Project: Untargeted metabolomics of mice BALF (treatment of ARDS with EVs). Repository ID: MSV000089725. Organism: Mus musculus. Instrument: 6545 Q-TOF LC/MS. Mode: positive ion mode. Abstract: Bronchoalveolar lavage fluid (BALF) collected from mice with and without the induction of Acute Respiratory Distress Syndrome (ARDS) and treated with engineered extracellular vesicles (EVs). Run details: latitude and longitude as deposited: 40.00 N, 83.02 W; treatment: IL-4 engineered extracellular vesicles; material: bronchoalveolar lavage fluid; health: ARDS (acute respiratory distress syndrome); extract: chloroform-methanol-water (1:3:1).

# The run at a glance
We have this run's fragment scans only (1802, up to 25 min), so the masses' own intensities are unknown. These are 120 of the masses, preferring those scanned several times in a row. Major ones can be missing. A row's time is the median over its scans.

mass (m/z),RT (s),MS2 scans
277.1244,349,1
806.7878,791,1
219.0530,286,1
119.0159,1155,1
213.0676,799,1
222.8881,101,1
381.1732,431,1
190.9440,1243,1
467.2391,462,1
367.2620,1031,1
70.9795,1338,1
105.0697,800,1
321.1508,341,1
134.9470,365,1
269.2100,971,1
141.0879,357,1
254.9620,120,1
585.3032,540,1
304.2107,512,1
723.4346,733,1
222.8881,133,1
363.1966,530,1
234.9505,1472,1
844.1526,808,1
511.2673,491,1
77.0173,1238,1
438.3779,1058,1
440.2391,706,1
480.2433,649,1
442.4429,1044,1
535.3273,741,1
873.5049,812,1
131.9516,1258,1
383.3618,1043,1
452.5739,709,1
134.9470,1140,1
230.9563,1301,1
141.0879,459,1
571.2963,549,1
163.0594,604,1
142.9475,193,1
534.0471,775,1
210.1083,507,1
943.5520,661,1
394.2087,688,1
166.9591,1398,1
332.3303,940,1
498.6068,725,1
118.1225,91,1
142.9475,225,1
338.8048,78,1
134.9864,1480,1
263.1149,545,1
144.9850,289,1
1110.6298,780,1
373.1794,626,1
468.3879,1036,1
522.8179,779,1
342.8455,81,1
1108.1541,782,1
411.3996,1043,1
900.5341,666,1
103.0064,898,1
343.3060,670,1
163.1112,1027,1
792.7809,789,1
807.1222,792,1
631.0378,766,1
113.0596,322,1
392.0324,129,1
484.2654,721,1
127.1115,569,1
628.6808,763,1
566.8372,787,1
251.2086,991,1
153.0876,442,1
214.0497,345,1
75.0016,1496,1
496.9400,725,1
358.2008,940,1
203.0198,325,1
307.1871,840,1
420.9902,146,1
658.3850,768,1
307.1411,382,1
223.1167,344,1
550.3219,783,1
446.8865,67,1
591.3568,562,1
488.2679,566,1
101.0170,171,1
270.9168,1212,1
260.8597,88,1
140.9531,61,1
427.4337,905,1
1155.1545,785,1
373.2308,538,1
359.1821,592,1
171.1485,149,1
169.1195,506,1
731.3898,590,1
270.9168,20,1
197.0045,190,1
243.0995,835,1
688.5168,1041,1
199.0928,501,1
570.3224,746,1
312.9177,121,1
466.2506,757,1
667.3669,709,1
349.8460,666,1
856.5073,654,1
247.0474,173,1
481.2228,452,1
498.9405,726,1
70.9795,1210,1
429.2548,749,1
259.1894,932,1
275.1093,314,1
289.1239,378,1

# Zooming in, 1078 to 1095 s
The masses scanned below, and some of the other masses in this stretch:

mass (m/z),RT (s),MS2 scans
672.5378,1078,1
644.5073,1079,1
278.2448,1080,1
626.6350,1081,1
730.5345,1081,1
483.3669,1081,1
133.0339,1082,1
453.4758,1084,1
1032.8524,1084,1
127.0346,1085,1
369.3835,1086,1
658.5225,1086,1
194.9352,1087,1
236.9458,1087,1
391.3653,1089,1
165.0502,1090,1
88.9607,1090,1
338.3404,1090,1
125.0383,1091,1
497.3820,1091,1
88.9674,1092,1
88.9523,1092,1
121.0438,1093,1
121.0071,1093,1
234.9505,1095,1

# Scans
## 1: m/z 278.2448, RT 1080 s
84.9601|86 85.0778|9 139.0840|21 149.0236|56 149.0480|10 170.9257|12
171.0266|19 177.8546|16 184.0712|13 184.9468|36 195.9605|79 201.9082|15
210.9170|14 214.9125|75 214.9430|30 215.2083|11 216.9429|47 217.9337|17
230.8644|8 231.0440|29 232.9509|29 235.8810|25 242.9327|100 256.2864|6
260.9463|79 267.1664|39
The ion is C16H33NNaO+. Another ion of the same compound would help confirm this. Much of the strong signal is not assigned to this ion.

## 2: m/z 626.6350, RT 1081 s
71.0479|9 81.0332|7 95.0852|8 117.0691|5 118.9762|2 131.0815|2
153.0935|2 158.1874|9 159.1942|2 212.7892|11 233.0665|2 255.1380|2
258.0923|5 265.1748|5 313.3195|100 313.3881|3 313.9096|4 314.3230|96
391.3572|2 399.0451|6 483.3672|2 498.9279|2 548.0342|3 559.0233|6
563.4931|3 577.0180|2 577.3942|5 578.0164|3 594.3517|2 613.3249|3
No confident match or formula.

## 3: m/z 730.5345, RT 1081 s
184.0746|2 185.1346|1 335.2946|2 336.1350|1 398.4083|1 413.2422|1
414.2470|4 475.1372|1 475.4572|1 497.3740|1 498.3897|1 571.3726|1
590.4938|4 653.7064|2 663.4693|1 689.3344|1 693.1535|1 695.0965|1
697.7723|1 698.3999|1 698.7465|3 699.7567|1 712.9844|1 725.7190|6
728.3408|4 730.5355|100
Best ion formula, uncertain: C40H77NO8P+.

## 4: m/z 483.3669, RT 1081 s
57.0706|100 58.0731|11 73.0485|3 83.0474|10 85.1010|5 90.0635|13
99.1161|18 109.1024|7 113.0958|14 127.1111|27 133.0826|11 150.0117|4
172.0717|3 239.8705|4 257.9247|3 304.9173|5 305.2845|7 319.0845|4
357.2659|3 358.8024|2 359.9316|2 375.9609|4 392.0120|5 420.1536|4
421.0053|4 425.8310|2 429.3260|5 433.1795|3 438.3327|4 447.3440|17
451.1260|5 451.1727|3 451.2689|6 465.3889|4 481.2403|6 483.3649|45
The ion is C28H51O6+. Possibly formed in the source.

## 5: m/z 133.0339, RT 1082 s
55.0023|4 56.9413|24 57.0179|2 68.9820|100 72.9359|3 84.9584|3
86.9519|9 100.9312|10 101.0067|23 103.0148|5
Reads as magnesium adduct ion (MgC3H9O4+). Confidence 0.74.

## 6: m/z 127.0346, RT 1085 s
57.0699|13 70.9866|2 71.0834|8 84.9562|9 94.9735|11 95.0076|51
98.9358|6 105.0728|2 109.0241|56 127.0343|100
Neutral losses: H2O to 109.0241, CH4O to 95.0076.

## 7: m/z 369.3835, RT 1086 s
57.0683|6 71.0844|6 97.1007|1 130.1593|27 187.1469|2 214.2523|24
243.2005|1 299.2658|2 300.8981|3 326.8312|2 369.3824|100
Tentatively 1-octyl-3-tetradecylurea, CCCCCCCCCCCCCCNC(=O)NCCCCCCCC or a related isomer (C23H48N2O, [M+H]+). Confidence 0.52. Class: Organic carbonic acids and derivatives.
Possible structures for C23H48N2O [M+H]+ (probability): 1-octyl-3-tetradecylurea, CCCCCCCCCCCCCCNC(=O)NCCCCCCCC (0.34) | something else (0.66)
Peak assignments: 369.3824 = precursor | 214.2523 = C14H32N+ | 130.1593 = C8H20N+ | 97.1007 = C7H13+ | 71.0844 = C5H11+

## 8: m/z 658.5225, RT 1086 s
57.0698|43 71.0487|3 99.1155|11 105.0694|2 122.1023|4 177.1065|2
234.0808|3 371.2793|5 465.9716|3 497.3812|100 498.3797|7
Tentatively CCCCC(CC)C(=O)OCC(COC(=O)C(CC)CCCC)(COC(=O)C(CC)CCCC)COC(=O)C(CC)CCCC or a related isomer (C37H68O8, [M+NH4]+). Confidence 0.51. Class: Carboxylic acids and derivatives.
Possible structures for C37H68O8 [M+NH4]+ (probability): CCCCC(CC)C(=O)OCC(COC(=O)C(CC)CCCC)(COC(=O)C(CC)CCCC)COC(=O)C(CC)CCCC (0.25) | CCCC(CCC)C(=O)OCC(COC(=O)C(CCC)CCC)(COC(=O)C(CCC)CCC)COC(=O)C(CCC)CCC (0.13) | CC(C)C(C(=O)OCC(COC(=O)C(C(C)C)C(C)C)(COC(=O)C(C(C)C)C(C)C)COC(=O)C(C(C)C)C(C)C)C(C)C (0.05) | [3-octanoyloxy-2,2-bis(octanoyloxymethyl)propyl] octanoate, CCCCCCCC(=O)OCC(COC(=O)CCCCCCC)(COC(=O)CCCCCCC)COC(=O)CCCCCCC (0.04) | something else (0.53)
Peak assignments: 497.3812 = C29H53O6+ | 371.2793 = C21H39O5+ | 99.1155 = C7H15+ | 57.0698 = C4H9+

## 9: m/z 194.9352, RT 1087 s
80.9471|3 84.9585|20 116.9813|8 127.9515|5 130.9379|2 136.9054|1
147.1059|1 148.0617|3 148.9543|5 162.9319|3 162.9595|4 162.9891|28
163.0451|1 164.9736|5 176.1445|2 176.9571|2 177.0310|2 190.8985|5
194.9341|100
Likely inorganic or metal-containing ion. Confidence 0.65.

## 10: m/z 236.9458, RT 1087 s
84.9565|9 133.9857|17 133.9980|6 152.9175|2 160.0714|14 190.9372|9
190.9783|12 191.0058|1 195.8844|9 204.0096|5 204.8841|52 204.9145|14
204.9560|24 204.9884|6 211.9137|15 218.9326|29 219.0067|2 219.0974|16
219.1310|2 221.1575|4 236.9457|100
Likely inorganic or metal-containing ion. Confidence 0.65.

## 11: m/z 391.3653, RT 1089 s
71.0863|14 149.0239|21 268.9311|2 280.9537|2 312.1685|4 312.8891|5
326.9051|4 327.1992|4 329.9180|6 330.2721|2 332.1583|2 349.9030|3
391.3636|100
Comes out with scan 7, and together they fit one molecule, C23H48N2O, as [M+H]+ there and [M+Na]+ here. The ion is then C23H48N2NaO+.

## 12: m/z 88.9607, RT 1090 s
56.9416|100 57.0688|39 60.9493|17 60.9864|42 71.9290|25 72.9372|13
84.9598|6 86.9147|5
Likely inorganic or metal-containing ion. Confidence 0.80.

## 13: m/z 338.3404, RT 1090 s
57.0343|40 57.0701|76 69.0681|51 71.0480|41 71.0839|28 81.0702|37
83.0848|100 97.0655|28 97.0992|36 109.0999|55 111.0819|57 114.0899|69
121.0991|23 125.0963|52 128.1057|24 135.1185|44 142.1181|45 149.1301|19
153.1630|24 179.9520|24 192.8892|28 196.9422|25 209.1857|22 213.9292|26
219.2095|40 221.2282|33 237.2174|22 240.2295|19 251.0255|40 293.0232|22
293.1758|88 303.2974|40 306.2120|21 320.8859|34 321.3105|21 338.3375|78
No confident match or formula.

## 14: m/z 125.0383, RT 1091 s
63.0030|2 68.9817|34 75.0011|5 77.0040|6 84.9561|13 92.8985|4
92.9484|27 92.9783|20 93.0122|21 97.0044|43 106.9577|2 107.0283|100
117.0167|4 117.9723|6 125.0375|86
Reads as aluminium adduct ion (AlC2H10O4+). Confidence 0.79.

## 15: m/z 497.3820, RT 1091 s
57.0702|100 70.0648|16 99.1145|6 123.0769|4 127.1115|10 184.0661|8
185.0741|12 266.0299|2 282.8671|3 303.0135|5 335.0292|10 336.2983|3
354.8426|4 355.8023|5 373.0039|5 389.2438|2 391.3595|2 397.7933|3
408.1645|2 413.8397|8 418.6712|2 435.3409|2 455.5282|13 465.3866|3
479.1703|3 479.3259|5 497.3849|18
Unknown.

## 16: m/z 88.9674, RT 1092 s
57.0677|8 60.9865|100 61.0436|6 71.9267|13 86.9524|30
Likely inorganic or metal-containing ion. Confidence 0.80.

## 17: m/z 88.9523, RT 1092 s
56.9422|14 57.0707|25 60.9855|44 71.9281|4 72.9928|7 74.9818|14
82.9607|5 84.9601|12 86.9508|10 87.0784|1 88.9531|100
Likely inorganic or metal-containing ion. Confidence 0.80.

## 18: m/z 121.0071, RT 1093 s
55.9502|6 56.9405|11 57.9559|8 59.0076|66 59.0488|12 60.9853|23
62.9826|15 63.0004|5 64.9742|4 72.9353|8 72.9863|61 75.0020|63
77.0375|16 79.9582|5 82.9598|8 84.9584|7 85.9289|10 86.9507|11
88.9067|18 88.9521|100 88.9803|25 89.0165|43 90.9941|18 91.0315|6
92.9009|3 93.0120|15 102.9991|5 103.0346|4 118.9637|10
Likely inorganic or metal-containing ion. This scan alone may not settle the call. Confidence 0.69.

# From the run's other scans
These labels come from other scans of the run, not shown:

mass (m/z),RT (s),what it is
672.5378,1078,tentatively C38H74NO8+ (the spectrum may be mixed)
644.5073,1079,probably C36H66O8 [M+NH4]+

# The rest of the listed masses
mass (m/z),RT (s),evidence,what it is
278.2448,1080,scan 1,probably C16H33NNaO+ (the spectrum may be mixed)
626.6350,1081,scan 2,unassigned
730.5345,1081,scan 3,tentatively C40H77NO8P+
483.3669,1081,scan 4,probably C28H51O6+
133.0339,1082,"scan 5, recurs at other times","probably a magnesium adduct ion (perhaps background, or a peak's tail)"
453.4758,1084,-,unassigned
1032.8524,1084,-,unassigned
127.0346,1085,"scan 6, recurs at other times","unassigned (perhaps background, or a peak's tail)"
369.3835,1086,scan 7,"tentatively 1-octyl-3-tetradecylurea or an isomer, C23H48N2O [M+H]+, usually a lab contaminant"
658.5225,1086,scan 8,"tentatively CCCCC(CC)C(=O)OCC(COC(=O)C(CC)CCCC)(COC(=O)C(CC)CCCC)COC(=O)C(CC)CCCC or an isomer, C37H68O8 [M+NH4]+, usually a lab contaminant"
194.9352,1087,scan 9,probably an inorganic or metal-containing ion
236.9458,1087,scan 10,probably an inorganic or metal-containing ion
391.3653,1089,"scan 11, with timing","probably [M+Na]+ of the molecule that gives 369.3835 (tentatively 1-octyl-3-tetradecylurea or an isomer), usually a lab contaminant"
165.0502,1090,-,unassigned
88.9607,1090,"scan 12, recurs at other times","probably an inorganic or metal-containing ion (perhaps background, or a peak's tail)"
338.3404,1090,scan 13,unassigned
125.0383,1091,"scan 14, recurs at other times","probably an aluminium adduct ion (perhaps background, or a peak's tail)"
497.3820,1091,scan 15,unassigned
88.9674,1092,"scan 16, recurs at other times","probably an inorganic or metal-containing ion (perhaps background, or a peak's tail)"
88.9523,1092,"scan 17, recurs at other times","probably an inorganic or metal-containing ion (perhaps background, or a peak's tail)"
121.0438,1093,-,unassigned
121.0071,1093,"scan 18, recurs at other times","probably an inorganic or metal-containing ion (perhaps background, or a peak's tail)"
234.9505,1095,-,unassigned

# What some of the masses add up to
- At 1086 s, 2 masses probably come from one molecule, tentatively 1-octyl-3-tetradecylurea or an isomer (C23H48N2O), usually a lab contaminant: 369.3835 [M+H]+ and 391.3653 [M+Na]+.